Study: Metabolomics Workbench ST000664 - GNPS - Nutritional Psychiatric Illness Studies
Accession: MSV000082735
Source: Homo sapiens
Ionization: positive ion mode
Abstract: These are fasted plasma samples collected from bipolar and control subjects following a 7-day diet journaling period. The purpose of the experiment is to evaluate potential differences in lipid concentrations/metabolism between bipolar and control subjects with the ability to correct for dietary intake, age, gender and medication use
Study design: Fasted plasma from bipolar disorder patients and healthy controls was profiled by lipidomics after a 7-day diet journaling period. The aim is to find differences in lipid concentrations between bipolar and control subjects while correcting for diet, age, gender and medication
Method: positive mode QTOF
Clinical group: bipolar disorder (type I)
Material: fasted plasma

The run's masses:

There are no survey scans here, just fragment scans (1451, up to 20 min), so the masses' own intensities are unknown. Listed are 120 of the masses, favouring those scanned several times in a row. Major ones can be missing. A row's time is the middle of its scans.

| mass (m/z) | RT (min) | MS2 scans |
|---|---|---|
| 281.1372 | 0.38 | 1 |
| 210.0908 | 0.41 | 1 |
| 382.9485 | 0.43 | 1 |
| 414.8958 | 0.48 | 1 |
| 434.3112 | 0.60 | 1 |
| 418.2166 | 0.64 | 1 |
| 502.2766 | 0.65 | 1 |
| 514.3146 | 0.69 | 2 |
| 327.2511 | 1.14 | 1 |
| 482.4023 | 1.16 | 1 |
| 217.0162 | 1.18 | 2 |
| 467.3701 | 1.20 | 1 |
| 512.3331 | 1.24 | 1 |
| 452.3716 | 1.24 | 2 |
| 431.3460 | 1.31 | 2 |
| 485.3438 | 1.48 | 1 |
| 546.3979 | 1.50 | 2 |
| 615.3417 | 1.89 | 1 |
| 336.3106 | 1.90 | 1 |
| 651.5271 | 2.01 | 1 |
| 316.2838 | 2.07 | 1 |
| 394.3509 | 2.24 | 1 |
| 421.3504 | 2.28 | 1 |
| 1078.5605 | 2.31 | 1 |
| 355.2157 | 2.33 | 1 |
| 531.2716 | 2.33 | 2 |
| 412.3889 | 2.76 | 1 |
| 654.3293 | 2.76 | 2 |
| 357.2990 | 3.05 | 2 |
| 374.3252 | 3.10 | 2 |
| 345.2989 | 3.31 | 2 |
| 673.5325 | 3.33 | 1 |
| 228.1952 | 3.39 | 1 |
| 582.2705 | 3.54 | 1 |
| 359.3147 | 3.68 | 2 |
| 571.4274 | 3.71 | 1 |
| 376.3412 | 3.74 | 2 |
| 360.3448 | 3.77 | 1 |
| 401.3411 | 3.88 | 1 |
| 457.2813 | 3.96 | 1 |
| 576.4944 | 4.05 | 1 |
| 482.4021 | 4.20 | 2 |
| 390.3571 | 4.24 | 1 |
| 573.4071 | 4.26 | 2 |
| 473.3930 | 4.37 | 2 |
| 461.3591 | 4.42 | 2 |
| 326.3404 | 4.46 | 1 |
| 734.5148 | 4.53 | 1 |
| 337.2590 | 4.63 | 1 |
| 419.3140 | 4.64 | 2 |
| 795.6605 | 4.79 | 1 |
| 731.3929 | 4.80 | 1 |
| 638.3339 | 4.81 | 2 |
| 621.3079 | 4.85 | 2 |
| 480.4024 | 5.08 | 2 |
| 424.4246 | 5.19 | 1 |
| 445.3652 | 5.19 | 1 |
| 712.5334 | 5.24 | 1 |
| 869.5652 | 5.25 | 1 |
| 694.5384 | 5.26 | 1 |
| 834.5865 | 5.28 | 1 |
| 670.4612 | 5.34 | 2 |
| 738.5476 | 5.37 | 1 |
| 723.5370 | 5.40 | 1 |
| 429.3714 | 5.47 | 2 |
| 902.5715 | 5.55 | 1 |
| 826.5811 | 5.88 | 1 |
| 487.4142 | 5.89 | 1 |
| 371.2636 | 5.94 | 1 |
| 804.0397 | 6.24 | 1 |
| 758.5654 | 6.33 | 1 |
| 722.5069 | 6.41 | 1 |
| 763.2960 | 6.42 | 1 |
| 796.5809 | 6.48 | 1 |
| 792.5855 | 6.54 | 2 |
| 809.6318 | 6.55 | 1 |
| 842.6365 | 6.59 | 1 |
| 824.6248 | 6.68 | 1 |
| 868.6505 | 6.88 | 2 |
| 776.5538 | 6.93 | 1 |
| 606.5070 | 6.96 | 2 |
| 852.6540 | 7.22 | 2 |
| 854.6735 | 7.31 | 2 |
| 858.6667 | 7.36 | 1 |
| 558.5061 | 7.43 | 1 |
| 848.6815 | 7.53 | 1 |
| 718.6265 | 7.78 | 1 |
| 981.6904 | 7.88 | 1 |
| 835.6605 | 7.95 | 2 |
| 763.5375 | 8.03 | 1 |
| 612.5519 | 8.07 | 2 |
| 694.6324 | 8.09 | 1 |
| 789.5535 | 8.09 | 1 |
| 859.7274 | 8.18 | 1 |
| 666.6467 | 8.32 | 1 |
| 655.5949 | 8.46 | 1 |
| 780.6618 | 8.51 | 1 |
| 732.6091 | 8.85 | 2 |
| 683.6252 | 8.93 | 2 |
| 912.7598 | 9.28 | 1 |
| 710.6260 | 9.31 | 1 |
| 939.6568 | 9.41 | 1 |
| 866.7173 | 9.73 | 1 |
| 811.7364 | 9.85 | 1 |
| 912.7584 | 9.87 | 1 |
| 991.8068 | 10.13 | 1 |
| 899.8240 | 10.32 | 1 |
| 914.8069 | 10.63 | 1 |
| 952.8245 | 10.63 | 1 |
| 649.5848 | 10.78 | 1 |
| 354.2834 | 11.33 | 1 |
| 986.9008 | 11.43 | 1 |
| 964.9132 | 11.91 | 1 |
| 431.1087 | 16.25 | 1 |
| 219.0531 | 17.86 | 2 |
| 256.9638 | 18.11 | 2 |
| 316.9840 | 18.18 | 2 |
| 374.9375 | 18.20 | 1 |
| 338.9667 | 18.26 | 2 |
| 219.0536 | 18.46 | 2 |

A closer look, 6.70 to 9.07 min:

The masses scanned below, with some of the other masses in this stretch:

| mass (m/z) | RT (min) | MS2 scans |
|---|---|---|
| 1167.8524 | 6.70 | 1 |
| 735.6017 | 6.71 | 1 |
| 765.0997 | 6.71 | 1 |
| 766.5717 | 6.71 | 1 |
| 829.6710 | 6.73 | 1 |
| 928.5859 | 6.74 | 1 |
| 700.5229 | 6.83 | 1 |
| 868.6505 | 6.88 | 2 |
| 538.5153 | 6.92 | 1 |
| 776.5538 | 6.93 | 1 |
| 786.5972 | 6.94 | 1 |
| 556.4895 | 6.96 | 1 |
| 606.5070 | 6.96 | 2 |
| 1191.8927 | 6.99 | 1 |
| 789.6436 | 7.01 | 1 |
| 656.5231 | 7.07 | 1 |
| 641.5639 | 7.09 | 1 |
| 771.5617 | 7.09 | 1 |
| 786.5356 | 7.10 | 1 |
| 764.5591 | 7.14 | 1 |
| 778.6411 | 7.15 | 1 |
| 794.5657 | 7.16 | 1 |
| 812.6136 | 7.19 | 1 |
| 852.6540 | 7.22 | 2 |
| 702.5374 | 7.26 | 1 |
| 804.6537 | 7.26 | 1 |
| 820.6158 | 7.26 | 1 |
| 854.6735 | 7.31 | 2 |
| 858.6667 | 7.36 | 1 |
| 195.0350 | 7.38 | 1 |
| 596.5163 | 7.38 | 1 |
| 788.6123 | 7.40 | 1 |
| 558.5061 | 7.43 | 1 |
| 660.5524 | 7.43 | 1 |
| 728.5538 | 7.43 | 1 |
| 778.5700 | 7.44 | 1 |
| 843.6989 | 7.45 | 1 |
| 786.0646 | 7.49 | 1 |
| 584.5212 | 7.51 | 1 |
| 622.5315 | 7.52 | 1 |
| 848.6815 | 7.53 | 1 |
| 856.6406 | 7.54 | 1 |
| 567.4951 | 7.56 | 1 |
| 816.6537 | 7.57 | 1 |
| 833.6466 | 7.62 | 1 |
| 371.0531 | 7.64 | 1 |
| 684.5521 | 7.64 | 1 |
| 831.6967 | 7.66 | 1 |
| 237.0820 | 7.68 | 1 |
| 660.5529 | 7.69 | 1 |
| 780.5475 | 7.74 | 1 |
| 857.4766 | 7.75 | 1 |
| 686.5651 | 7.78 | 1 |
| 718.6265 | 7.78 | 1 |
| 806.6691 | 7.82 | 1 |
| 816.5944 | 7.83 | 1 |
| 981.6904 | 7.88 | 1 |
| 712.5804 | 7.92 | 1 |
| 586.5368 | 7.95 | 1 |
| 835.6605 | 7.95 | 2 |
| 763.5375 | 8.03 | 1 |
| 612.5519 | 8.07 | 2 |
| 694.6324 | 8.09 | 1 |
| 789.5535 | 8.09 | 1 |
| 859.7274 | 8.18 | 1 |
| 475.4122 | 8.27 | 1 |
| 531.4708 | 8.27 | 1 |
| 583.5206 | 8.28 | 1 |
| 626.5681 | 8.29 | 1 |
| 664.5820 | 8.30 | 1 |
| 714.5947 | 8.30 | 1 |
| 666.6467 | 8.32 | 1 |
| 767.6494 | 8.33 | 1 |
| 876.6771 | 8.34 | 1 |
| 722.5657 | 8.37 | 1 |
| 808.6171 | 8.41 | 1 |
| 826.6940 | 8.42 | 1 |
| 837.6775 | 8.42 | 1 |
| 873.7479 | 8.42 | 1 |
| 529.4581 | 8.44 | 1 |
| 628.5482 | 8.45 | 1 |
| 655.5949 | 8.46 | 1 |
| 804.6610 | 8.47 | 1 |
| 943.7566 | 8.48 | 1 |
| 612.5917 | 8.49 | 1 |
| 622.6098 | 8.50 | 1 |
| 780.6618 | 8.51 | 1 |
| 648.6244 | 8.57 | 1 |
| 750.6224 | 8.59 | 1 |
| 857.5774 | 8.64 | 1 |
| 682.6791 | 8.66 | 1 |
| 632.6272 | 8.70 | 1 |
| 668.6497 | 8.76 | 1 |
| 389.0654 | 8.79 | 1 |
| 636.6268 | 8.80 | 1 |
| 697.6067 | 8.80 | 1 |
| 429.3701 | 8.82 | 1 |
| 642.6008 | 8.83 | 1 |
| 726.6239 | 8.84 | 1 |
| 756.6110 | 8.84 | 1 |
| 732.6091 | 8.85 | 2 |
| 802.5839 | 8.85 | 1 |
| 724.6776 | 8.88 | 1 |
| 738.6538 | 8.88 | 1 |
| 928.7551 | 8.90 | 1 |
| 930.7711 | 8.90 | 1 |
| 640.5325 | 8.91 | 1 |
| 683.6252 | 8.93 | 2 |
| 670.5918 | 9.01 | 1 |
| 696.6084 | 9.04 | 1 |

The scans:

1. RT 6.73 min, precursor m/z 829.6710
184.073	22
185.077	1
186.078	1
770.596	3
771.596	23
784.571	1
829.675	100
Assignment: Ion formula probably C47H94N2O7P+. This scan alone may not settle the call.
Assigned peaks: m/z 829.675 C47H94N2O7P+ precursor; m/z 771.596 C43H84N2O7P+; m/z 184.073 C5H15NO4P+

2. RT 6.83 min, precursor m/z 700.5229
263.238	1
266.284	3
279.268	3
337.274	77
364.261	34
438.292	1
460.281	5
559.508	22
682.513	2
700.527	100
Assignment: A weak lead: PE O-34:3, C39H74NO7P, [M+H]+.
Assigned peaks: m/z 700.527 C39H75NO7P+ precursor; m/z 559.508 C37H67O3+; m/z 460.281 C23H43NO6P+; m/z 337.274 C21H37O3+

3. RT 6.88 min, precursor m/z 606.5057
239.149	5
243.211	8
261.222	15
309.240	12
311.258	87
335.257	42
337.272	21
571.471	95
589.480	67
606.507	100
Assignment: The fragments point to diacylglycerol: DG 16:1_18:3, C37H64O5, [M+NH4]+.
Assigned peaks: m/z 606.507 C37H68NO5+ precursor; m/z 589.480 C37H65O5+; m/z 571.471 C37H63O4+; m/z 337.272 C21H37O3+; m/z 335.257 C21H35O3+; m/z 311.258 C19H35O3+; m/z 309.240 C19H33O3+; m/z 261.222 C18H29O+; m/z 243.211 C18H27+

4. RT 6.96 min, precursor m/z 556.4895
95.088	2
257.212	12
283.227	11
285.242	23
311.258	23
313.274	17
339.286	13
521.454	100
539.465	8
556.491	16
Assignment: Fragments are those of a diacylglycerol. Mass fits DG 30:1, C33H62O5, as [M+NH4]+. Only the total of carbons and double bonds is known.
Assigned peaks: m/z 556.491 C33H66NO5+ precursor; m/z 539.465 C33H63O5+; m/z 521.454 C33H61O4+; m/z 313.274 C19H37O3+; m/z 311.258 C19H35O3+; m/z 285.242 C17H33O3+; m/z 283.227 C17H31O3+; m/z 257.212 C15H29O3+

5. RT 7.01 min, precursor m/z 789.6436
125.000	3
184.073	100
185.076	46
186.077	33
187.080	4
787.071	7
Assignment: Ion formula probably C44H90N2O7P+. This scan alone may not settle the call.
Assigned peaks: m/z 184.073 C5H15NO4P+

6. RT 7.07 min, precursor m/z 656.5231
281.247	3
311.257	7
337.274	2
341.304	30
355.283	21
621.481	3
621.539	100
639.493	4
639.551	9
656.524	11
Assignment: Ion formula probably C41H70NO5+. Much of the strong signal is not assigned to this ion.

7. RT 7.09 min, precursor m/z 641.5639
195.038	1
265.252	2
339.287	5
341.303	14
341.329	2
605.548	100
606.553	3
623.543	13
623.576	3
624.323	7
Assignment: Ion formula probably C39H77O6+.
Assigned peaks: m/z 605.548 C39H73O4+; m/z 341.303 C21H41O3+; m/z 339.287 C21H39O3+

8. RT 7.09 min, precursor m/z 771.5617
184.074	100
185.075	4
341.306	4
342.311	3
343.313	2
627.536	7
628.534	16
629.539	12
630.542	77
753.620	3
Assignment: Ion formula probably C42H80N2O8P+. This scan alone may not settle the call.
Assigned peaks: m/z 184.074 C5H15NO4P+

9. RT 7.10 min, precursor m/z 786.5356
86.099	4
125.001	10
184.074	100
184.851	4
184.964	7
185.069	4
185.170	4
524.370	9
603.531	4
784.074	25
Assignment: The ion is C44H78NNaO7P+. Likely class: Glycerophospholipids. This ion alone may not settle the call.

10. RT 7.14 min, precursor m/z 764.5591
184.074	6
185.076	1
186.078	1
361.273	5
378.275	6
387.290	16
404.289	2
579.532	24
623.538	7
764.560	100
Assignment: The ion is C44H79NO7P+. Likely class: Glycerophospholipids.
Assigned peaks: m/z 764.560 C44H79NO7P+ precursor; m/z 579.532 C37H71O4+; m/z 404.289 C21H43NO4P+; m/z 387.290 C25H39O3+; m/z 378.275 C19H41NO4P+; m/z 361.273 C23H37O3+; m/z 184.074 C5H15NO4P+

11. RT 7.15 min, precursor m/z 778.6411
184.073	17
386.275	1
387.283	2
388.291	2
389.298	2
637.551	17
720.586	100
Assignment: A weak lead: SM 37:1;O3, C42H85N2O7P, [M+NH4]+. This scan alone may not settle the call.
Assigned peaks: m/z 720.586 C40H83NO7P+; m/z 637.551 C36H78O6P+; m/z 184.073 C5H15NO4P+

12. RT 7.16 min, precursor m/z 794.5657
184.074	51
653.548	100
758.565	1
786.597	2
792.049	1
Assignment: Ion formula probably C45H81NO8P+.

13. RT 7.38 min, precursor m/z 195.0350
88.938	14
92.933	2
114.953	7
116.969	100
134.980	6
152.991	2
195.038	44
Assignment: Likely inorganic or metal-containing ion.

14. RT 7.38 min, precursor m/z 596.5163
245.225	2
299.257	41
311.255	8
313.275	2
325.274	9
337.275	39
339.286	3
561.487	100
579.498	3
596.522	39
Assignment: Ion formula probably C36H70NO5+.
Assigned peaks: m/z 596.522 C36H70NO5+ precursor; m/z 561.487 C36H65O4+; m/z 337.275 C21H37O3+; m/z 325.274 C20H37O3+; m/z 299.257 C18H35O3+

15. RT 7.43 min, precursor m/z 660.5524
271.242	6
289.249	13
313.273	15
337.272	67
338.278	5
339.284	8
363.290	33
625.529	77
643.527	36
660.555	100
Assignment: The ion is C41H74NO5+. Likely class: Glycerolipids.
Assigned peaks: m/z 660.555 C41H74NO5+ precursor; m/z 643.527 C41H71O5+; m/z 363.290 C23H39O3+; m/z 337.272 C21H37O3+; m/z 313.273 C19H37O3+; m/z 271.242 C20H31+

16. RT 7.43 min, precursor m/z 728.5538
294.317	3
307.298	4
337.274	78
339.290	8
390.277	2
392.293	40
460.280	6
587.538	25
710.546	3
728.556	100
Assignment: A weak lead: PE O-36:3, C41H78NO7P, [M+H]+.
Assigned peaks: m/z 728.556 C41H79NO7P+ precursor; m/z 587.538 C39H71O3+; m/z 460.280 C23H43NO6P+; m/z 339.290 C21H39O3+; m/z 337.274 C21H37O3+; m/z 307.298 C21H39O+; m/z 294.317 C20H40N+

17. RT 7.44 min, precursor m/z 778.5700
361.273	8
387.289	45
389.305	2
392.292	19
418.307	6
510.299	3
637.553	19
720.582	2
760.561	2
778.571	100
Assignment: A weak lead: PE O-40:6, C45H80NO7P, [M+H]+.
Assigned peaks: m/z 778.571 C45H81NO7P+ precursor; m/z 760.561 C45H79NO6P+; m/z 510.299 C27H45NO6P+; m/z 418.307 C22H45NO4P+; m/z 389.305 C25H41O3+; m/z 387.289 C25H39O3+; m/z 361.273 C23H37O3+

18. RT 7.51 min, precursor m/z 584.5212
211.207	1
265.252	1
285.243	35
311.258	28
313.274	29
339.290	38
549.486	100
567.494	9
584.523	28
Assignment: Lipid: DG 32:1 (C35H66O5, [M+NH4]+).
Assigned peaks: m/z 584.523 C35H70NO5+ precursor; m/z 567.494 C35H67O5+; m/z 549.486 C35H65O4+; m/z 339.290 C21H39O3+; m/z 313.274 C19H37O3+; m/z 311.258 C19H35O3+; m/z 285.243 C17H33O3+

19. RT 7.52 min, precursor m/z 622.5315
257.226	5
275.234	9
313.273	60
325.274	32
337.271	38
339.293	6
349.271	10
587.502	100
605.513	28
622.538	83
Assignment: C38H72NO5+; most likely C38H68O5 as [M+NH4]+. No structure assigned. Likely class: Glycerolipids.
Assigned peaks: m/z 622.538 C38H72NO5+ precursor; m/z 605.513 C38H69O5+; m/z 587.502 C38H67O4+; m/z 337.271 C21H37O3+; m/z 325.274 C20H37O3+; m/z 313.273 C19H37O3+; m/z 257.226 C19H29+

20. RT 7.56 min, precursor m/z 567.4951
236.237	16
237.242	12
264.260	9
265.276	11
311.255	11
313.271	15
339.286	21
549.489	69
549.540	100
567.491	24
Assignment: Appears at about the same time as scan 18, and together they fit one molecule, C35H66O5, as [M+NH4]+ there and [M+H]+ here. The ion is then C35H67O5+.

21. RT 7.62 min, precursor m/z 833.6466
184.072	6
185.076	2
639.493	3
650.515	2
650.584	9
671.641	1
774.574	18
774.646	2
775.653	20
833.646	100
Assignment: The ion is C47H91N2NaO6P+. Likely class: Sphingolipids.
Assigned peaks: m/z 833.646 C47H91N2NaO6P+ precursor; m/z 774.646 C46H90NNaO4P+; m/z 774.574 C44H82NNaO6P+

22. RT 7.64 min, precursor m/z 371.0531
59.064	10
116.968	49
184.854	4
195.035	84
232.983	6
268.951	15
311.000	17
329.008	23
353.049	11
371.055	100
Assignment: Likely metal adduct ion.

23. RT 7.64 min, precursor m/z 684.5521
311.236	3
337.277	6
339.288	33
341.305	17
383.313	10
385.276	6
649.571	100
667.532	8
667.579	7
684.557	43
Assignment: The ion is C43H74NO5+. This scan alone may not settle the call.

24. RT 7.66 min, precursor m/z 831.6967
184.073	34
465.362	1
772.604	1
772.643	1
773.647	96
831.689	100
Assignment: Ion formula probably C48H97NO7P+. What was isolated is the M+1 isotope of that ion.

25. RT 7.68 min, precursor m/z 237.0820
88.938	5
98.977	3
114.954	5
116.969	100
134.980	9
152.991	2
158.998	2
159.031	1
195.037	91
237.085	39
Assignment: Likely inorganic or metal-containing ion.

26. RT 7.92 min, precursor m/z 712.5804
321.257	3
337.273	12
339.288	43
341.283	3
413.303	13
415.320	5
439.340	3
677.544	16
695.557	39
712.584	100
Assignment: DG 42:7, C45H74O5, [M+NH4]+; diacylglycerol by its class-specific fragments.
Assigned peaks: m/z 712.584 C45H78NO5+ precursor; m/z 695.557 C45H75O5+; m/z 439.340 C26H47O5+; m/z 415.320 C27H43O3+; m/z 413.303 C27H41O3+; m/z 341.283 C24H37O+; m/z 339.288 C21H39O3+; m/z 337.273 C21H37O3+; m/z 321.257 C24H33+

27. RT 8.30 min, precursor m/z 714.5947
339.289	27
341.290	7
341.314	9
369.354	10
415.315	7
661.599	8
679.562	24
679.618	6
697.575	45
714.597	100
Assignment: Ion formula probably C43H81NNaO5+. This ion alone may not settle the call.
Assigned peaks: m/z 714.597 C43H81NNaO5+ precursor; m/z 697.575 C43H78NaO5+; m/z 415.315 C25H44NaO3+; m/z 369.354 C27H45+

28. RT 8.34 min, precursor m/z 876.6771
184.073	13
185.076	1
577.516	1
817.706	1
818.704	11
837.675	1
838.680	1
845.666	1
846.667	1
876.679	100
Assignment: ether phosphatidylcholine; PC O-44:6; C52H94NO7P; [M+H]+.
Assigned peaks: m/z 876.679 C52H95NO7P+ precursor; m/z 846.667 C51H93NO6P+; m/z 837.675 C50H94O7P+; m/z 577.516 C37H69O4+; m/z 184.073 C5H15NO4P+

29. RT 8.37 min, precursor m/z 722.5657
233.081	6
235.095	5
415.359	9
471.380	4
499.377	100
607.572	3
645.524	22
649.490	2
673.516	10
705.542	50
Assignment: Precursor loses NH3 to 705.542. Candidate ion formulas, none certain: C41H76N3O7+, score 0.27.

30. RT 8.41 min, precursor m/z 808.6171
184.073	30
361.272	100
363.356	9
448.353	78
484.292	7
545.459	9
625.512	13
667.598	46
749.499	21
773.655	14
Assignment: The ion is C47H87NO7P+. Likely class: Glycerophospholipids.
Assigned peaks: m/z 625.512 C34H74O7P+; m/z 545.459 C35H61O4+; m/z 448.353 C24H51NO4P+; m/z 361.272 C23H37O3+; m/z 184.073 C5H15NO4P+

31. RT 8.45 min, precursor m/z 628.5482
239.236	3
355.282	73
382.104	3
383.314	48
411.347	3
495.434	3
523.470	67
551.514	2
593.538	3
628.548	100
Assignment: C37H74NO6+; most likely C37H70O6 as [M+NH4]+. No structure assigned. Likely class: Glycerolipids.
Assigned peaks: m/z 628.548 C37H74NO6+ precursor; m/z 523.470 C33H63O4+; m/z 411.347 C25H47O4+; m/z 383.314 C23H43O4+; m/z 355.282 C21H39O4+; m/z 239.236 C16H31O+

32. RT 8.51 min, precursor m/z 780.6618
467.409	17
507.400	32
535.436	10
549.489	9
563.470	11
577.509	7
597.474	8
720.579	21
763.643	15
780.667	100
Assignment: Precursor loses NH3 to 763.643.

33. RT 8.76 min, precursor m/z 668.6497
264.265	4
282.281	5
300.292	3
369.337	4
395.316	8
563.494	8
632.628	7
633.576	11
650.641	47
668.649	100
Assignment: Precursor loses H2O to 650.641. Candidate ion formulas, none certain: C42H86NO4+, score 0.89. If right, neutral C42H85NO4, [M+H]+. Assuming C42H86NO4+: fragments: 650.641 C42H84NO3+, 369.337 C23H45O3+, 300.292 C18H38NO2+, 282.281 C18H36NO+.

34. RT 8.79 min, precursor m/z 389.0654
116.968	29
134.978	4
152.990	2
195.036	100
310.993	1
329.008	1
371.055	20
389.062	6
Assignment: The ion at 195.036 would be the monomer if this is a proton-bound dimer. Candidate ion formulas, none certain: C13H18N4O6PS+, score 0.29.

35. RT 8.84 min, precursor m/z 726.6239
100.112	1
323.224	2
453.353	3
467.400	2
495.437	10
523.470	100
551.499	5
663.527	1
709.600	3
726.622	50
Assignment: Candidate ion formulas, none certain: C43H84NO7+, score 0.42.

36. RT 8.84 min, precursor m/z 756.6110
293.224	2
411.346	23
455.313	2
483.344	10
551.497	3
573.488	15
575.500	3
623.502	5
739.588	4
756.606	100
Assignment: Lipid: TG 44:6 (C47H78O6, [M+NH4]+).
Assigned peaks: m/z 756.606 C47H82NO6+ precursor; m/z 739.588 C47H79O6+; m/z 623.502 C41H67O4+; m/z 575.500 C37H67O4+; m/z 573.488 C37H65O4+; m/z 483.344 C31H47O4+; m/z 455.313 C29H43O4+; m/z 411.346 C25H47O4+; m/z 293.224 C22H29+

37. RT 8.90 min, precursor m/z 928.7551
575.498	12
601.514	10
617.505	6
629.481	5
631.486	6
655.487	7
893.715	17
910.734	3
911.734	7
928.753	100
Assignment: Ion formula probably C57H102NO8+. The call may need more than this one scan.

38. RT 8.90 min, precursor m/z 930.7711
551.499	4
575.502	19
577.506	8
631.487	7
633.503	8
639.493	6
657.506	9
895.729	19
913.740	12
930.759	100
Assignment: Ion formula probably C57H104NO8+. This ion alone may not settle the call.
Assigned peaks: m/z 657.506 C41H69O6+; m/z 577.506 C33H69O7+; m/z 575.502 C37H67O4+; m/z 551.499 C35H67O4+

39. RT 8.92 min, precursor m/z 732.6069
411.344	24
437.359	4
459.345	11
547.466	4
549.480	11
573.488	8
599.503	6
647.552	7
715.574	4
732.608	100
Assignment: Ion formula probably C45H82NO6+. This scan alone may not settle the call.
Assigned peaks: m/z 732.608 C45H82NO6+ precursor; m/z 599.503 C39H67O4+; m/z 573.488 C37H65O4+; m/z 459.345 C29H47O4+; m/z 411.344 C25H47O4+

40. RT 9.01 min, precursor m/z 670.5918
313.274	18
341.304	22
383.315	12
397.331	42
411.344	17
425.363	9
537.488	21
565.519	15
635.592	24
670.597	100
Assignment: Level 3: TG 37:0 | C40H76O6 | [M+NH4]+.
Assigned peaks: m/z 670.597 C40H80NO6+ precursor; m/z 565.519 C36H69O4+; m/z 537.488 C34H65O4+; m/z 425.363 C26H49O4+; m/z 411.344 C25H47O4+; m/z 397.331 C24H45O4+; m/z 383.315 C23H43O4+; m/z 341.304 C21H41O3+; m/z 313.274 C19H37O3+

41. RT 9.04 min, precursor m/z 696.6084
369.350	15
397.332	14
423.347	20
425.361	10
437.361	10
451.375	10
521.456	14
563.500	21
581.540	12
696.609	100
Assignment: The ion is C42H82NO6+.
Assigned peaks: m/z 696.609 C42H82NO6+ precursor; m/z 563.500 C36H67O4+; m/z 521.456 C33H61O4+; m/z 451.375 C28H51O4+; m/z 437.361 C27H49O4+; m/z 425.361 C26H49O4+; m/z 423.347 C26H47O4+; m/z 397.332 C24H45O4+; m/z 369.350 C27H45+

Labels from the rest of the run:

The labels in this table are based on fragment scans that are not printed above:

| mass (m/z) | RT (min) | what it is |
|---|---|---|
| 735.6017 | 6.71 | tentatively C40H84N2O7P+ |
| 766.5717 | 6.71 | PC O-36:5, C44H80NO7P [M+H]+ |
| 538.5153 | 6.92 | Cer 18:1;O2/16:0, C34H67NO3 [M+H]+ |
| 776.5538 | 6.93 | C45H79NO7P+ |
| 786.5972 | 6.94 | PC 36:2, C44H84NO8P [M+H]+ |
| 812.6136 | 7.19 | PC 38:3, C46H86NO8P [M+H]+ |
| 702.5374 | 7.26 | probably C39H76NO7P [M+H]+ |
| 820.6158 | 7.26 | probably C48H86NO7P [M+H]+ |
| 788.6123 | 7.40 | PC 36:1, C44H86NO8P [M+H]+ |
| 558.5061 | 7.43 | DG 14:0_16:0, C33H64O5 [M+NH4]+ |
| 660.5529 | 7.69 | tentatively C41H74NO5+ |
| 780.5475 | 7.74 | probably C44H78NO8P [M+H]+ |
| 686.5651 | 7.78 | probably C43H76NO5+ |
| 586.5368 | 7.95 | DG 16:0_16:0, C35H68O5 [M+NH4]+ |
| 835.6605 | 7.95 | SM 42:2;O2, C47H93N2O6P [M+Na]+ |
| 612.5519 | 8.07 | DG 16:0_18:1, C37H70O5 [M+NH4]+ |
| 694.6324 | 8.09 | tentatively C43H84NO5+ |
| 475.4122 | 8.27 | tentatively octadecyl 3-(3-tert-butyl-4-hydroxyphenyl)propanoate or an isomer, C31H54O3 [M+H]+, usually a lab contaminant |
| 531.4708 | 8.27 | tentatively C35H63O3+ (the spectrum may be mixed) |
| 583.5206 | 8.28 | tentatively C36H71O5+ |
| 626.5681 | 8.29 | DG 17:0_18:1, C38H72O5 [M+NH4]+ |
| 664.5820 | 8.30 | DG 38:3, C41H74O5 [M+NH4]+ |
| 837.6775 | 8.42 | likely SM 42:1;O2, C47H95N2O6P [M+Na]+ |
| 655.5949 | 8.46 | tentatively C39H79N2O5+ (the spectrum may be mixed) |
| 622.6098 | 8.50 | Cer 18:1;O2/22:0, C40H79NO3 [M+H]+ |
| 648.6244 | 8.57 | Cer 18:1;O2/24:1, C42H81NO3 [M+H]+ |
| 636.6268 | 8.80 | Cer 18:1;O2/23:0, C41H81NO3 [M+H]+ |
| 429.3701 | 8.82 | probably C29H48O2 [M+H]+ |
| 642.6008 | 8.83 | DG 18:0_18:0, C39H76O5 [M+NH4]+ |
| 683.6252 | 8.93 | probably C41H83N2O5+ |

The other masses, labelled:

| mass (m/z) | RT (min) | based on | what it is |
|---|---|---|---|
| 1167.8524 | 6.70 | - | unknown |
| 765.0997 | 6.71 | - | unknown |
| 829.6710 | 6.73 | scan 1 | tentatively C47H94N2O7P+ |
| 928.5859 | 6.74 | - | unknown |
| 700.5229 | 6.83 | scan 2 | tentatively PE O-34:3, C39H74NO7P [M+H]+ |
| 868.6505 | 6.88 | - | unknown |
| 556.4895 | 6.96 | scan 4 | DG 30:1, C33H62O5 [M+NH4]+ |
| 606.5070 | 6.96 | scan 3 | DG 16:1_18:3, C37H64O5 [M+NH4]+ |
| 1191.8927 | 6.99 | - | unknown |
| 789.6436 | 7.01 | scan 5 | tentatively C44H90N2O7P+ |
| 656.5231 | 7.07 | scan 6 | tentatively C41H70NO5+ (the spectrum may be mixed) |
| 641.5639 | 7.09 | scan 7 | tentatively C39H77O6+ |
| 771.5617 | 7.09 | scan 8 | tentatively C42H80N2O8P+ |
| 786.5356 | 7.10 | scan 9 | probably C44H78NNaO7P+ |
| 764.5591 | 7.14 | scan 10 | C44H79NO7P+ |
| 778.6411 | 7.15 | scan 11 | tentatively SM 37:1;O3, C42H85N2O7P [M+NH4]+ |
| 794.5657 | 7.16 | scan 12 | tentatively C45H81NO8P+ |
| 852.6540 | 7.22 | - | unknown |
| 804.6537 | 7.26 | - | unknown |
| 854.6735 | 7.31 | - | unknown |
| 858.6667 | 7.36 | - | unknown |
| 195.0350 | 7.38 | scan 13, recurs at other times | probably an inorganic or metal-containing ion (perhaps background, or a peak's tail) |
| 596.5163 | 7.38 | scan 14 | tentatively C36H70NO5+ |
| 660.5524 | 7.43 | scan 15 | C41H74NO5+ |
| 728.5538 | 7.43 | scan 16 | tentatively PE O-36:3, C41H78NO7P [M+H]+ |
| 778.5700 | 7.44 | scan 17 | tentatively PE O-40:6, C45H80NO7P [M+H]+ |
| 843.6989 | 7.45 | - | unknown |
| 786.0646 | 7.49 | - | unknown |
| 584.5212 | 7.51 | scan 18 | DG 32:1, C35H66O5 [M+NH4]+ |
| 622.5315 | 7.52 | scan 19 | probably C38H68O5 [M+NH4]+ |
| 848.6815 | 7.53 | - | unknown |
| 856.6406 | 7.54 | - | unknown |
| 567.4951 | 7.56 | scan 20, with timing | probably [M+H]+ of the molecule that gives 584.5212 (DG 32:1) |
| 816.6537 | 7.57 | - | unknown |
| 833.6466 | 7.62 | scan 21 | C47H91N2NaO6P+ |
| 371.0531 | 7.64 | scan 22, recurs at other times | probably a metal adduct ion (perhaps background, or a peak's tail) |
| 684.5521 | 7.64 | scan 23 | probably C43H74NO5+ |
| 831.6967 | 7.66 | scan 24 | perhaps an isotope peak of C48H97NO7P+ |
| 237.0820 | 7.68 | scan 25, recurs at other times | probably an inorganic or metal-containing ion (perhaps background, or a peak's tail) |
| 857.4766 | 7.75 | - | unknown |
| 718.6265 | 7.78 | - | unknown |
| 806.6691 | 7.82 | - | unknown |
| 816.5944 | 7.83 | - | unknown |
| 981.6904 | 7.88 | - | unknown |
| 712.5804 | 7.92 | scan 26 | DG 42:7, C45H74O5 [M+NH4]+ |
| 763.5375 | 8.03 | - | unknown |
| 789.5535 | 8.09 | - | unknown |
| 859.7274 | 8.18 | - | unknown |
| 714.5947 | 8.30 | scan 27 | tentatively C43H81NNaO5+ |
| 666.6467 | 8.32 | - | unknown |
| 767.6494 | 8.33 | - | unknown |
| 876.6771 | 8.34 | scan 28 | PC O-44:6, C52H94NO7P [M+H]+ |
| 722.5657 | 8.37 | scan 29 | unknown |
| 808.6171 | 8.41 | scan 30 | C47H87NO7P+ |
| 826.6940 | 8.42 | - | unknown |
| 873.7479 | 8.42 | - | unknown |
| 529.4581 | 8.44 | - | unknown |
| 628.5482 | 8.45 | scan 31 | probably C37H70O6 [M+NH4]+ |
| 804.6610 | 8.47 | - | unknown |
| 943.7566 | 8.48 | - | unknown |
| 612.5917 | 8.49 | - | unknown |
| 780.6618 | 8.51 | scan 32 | unknown |
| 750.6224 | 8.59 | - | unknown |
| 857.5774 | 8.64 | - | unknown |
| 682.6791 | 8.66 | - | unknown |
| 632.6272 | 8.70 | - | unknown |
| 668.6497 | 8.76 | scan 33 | unknown |
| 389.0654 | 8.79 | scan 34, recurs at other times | unknown (perhaps background, or a peak's tail) |
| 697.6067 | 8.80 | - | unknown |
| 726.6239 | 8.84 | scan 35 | unknown |
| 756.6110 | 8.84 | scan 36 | TG 44:6, C47H78O6 [M+NH4]+ |
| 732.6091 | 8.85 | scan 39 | tentatively C45H82NO6+ |
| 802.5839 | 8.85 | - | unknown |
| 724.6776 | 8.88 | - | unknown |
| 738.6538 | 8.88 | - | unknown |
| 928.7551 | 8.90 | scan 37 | tentatively C57H102NO8+ |
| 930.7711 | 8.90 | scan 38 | tentatively C57H104NO8+ |
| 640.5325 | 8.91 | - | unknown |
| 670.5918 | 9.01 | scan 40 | TG 37:0, C40H76O6 [M+NH4]+ |
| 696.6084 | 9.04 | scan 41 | C42H82NO6+ |

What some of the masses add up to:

- At 7.51 min, 2 masses probably come from one molecule, DG 32:1 (C35H66O5): 584.5212 [M+NH4]+ and 567.4951 [M+H]+.